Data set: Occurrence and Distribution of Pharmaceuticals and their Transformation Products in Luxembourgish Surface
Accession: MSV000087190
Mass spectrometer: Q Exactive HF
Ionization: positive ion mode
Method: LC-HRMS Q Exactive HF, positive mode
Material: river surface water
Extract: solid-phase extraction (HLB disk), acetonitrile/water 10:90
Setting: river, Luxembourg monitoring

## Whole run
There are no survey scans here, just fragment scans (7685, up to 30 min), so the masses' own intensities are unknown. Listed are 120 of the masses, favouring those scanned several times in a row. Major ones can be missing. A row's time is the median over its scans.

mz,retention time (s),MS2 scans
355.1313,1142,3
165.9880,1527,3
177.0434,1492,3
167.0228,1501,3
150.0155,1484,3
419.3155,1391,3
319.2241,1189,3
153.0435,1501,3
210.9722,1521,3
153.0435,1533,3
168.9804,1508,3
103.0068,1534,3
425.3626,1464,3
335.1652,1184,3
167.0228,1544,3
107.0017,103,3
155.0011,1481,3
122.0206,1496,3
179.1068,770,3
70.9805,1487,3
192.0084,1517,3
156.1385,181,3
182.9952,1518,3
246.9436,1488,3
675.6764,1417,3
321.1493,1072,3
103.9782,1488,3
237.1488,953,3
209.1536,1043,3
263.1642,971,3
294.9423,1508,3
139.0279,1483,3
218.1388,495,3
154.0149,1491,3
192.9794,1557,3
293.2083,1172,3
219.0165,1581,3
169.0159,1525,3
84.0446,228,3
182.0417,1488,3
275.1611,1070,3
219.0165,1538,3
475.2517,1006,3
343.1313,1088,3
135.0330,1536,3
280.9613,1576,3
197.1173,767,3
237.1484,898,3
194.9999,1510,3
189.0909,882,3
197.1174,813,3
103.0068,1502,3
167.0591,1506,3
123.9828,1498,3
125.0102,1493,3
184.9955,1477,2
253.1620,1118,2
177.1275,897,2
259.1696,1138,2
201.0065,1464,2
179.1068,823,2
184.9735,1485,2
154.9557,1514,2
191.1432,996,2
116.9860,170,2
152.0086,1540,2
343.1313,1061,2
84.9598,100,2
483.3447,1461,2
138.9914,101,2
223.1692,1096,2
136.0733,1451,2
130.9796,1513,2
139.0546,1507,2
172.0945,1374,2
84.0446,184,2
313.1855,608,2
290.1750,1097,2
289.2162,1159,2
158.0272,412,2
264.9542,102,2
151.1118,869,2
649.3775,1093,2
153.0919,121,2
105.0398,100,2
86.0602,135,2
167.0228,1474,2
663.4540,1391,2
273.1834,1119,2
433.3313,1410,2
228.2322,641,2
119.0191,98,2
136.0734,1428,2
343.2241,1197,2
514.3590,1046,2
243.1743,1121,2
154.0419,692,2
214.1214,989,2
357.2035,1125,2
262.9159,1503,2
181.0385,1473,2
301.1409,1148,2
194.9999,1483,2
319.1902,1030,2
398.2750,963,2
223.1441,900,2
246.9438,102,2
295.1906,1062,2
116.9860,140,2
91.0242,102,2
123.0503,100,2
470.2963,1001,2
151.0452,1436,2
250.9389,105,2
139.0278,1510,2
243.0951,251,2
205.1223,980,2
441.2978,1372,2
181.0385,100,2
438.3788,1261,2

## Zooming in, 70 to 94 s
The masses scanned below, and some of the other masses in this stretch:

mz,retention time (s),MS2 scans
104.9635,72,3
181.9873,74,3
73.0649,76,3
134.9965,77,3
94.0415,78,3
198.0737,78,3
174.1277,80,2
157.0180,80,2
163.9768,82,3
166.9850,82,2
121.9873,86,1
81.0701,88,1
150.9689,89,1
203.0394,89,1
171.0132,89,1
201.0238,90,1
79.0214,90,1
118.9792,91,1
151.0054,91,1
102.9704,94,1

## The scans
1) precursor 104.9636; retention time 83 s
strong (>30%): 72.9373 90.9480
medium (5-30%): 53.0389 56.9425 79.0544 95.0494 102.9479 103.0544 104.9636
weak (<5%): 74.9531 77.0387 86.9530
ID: Likely iron adduct ion: FeCH5O2+.

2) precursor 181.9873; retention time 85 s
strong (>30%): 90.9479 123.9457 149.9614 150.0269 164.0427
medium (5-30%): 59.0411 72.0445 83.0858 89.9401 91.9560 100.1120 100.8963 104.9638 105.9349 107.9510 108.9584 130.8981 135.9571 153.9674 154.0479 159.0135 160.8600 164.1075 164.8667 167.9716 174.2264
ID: Reads as inorganic or metal-containing ion.

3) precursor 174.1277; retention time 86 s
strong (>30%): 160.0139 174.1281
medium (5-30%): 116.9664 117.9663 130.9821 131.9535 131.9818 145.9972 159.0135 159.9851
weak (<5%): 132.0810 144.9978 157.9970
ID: Best ion formula, uncertain: C12H16N+. The call may need more than this one scan. Some main peaks are unassigned, so the spectrum may be mixed.

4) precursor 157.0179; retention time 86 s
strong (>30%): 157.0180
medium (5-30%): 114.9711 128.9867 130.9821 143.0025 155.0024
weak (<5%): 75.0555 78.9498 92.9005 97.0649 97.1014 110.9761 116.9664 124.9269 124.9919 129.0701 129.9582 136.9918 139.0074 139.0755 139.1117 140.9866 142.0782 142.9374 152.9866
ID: Neutral losses: C2H4 to 128.9867, C3H6 to 114.9711.

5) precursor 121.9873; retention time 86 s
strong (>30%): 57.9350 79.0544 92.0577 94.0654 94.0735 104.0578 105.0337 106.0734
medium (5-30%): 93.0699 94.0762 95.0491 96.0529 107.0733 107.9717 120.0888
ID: Reads as inorganic or metal-containing ion. A better scan would help confirm this.

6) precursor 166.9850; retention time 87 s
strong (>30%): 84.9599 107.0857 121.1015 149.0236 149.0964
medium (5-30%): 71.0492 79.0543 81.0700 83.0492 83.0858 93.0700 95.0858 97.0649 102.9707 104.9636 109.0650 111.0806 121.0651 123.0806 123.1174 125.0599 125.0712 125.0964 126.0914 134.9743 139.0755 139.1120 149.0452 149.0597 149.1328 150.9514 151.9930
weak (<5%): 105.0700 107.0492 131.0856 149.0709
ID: Reads as inorganic or metal-containing ion. A better scan would help confirm this.

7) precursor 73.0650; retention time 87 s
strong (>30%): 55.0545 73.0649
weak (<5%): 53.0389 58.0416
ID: C4H9O+; most likely C4H8O as [M+H]+. No structure assigned.
Annotated peaks: 55.0545 = C4H7+ (H2O lost); 73.0649 = C4H9O+ (precursor)
Possible structures for C4H8O [M+H]+ (probability): Butanone, CCC(C)=O, p=47%; 2-methylpropanal, CC(C)C=O, p=11%; not listed, p=42%

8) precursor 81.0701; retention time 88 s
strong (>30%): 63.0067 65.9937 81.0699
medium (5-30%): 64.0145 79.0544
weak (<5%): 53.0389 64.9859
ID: Composition C6H9+; not identified further. May be an in-source fragment.

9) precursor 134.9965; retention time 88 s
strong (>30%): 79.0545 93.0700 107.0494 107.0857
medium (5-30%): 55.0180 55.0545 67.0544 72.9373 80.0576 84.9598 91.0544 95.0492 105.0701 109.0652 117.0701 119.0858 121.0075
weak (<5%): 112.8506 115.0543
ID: Likely calcium adduct ion: CaC3H6NONa+. A better scan would help confirm this.

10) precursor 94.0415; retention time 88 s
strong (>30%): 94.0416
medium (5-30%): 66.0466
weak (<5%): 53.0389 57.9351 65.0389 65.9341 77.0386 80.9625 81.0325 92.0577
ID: Neutral losses: CO to 66.0466. Small ions: 77.0386 C6H5+, 65.0389 C5H5+, 53.0389 C4H5+.

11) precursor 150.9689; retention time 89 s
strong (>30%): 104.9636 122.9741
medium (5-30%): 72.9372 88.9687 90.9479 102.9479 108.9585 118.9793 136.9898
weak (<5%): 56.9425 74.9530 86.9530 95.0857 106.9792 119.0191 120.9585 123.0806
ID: Reads as inorganic or metal-containing ion.

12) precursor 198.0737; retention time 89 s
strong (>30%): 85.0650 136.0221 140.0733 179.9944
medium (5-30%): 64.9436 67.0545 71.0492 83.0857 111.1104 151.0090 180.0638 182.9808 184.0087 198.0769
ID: Best ion formula, uncertain: C7H13NNaO4+.
Annotated peaks: 67.0545 = C5H7+; 71.0492 = C4H7O+; 83.0857 = C6H11+; 85.0650 = C5H9O+; 180.0638 = C7H11NNaO3+ (H2O lost)

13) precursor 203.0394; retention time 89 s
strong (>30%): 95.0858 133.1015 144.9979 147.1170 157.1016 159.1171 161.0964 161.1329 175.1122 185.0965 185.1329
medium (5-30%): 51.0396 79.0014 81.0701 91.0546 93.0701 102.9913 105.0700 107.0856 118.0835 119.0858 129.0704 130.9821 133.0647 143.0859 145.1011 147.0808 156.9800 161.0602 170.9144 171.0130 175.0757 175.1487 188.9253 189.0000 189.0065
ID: Neutral losses: CH4O to 171.0130. Small ions: 129.0704 C10H9+, 95.0858 C7H11+, 93.0701 C7H9+, 91.0546 C7H7+, 81.0701 C6H9+.

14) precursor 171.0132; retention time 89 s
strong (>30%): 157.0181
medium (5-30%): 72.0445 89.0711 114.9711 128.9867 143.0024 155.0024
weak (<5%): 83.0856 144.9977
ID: Unassigned.

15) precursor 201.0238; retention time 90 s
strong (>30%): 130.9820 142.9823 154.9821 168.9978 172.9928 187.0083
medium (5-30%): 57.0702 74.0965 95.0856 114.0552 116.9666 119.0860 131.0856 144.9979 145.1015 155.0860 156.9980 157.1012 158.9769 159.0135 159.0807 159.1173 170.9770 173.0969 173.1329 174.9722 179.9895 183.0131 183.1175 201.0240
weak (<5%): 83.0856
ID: Neutral losses: C2H4 to 172.9928, CH4O to 168.9978, C2H2O to 159.0135, C2H6O to 154.9821.

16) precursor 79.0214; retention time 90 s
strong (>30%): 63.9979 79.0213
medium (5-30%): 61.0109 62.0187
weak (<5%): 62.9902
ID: C2H6OS, seen as [M+H]+; assigned to Dimethyl sulfoxide, C[S+](C)[O-].
Annotated peaks: 61.0109 = C2H5S+ (H2O lost); 79.0213 = C2H7OS+ (precursor)
Possible structures for C2H6OS [M+H]+ (probability): Dimethyl sulfoxide, C[S+](C)[O-], p=90%; not listed, p=10%

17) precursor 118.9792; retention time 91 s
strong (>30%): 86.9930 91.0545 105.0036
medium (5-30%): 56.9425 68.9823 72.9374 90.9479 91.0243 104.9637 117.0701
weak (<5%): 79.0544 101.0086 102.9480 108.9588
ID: Likely iron adduct ion: FeC2H7O2+. A better scan would help confirm this.

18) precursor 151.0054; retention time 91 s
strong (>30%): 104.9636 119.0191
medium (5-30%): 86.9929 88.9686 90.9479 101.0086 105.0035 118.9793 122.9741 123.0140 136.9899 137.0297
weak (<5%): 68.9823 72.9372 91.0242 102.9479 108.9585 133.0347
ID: Reads as inorganic or metal-containing ion. A better scan would help confirm this.

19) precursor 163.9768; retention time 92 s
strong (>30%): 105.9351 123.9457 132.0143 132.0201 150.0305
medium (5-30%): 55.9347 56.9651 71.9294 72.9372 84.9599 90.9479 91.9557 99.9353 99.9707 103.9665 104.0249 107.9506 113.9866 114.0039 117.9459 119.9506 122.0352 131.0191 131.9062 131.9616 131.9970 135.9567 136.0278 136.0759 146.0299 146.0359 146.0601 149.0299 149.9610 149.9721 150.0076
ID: Reads as inorganic or metal-containing ion. A better scan would help confirm this.

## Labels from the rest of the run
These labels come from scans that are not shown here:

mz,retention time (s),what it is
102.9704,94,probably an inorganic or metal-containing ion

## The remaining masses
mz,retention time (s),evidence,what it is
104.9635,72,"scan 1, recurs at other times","probably an iron adduct ion (perhaps background, or a peak's tail)"
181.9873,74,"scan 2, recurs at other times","probably an inorganic or metal-containing ion (perhaps background, or a peak's tail)"
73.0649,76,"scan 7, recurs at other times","probably C4H8O [M+H]+ (perhaps background, or a peak's tail)"
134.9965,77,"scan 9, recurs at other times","probably a calcium adduct ion (perhaps background, or a peak's tail)"
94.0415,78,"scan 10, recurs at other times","unknown (perhaps background, or a peak's tail)"
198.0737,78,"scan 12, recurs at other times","tentatively C7H13NNaO4+ (perhaps background, or a peak's tail)"
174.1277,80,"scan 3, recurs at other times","tentatively C12H16N+ (the spectrum may be mixed) (perhaps background, or a peak's tail)"
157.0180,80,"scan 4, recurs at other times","unknown (perhaps background, or a peak's tail)"
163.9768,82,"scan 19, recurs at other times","probably an inorganic or metal-containing ion (perhaps background, or a peak's tail)"
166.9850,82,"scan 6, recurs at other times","probably an inorganic or metal-containing ion (perhaps background, or a peak's tail)"
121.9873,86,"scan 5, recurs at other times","probably an inorganic or metal-containing ion (perhaps background, or a peak's tail)"
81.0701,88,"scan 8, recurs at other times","probably C6H9+ (perhaps background, or a peak's tail)"
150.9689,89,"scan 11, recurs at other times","probably an inorganic or metal-containing ion (perhaps background, or a peak's tail)"
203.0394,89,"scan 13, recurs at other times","unknown (perhaps background, or a peak's tail)"
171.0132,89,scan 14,unknown
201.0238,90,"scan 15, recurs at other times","unknown (perhaps background, or a peak's tail)"
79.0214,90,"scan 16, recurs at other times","Dimethyl sulfoxide, C2H6OS [M+H]+, usually a lab contaminant (perhaps background, or a peak's tail)"
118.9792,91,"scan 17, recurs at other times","probably an iron adduct ion (perhaps background, or a peak's tail)"
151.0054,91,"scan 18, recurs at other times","probably an inorganic or metal-containing ion (perhaps background, or a peak's tail)"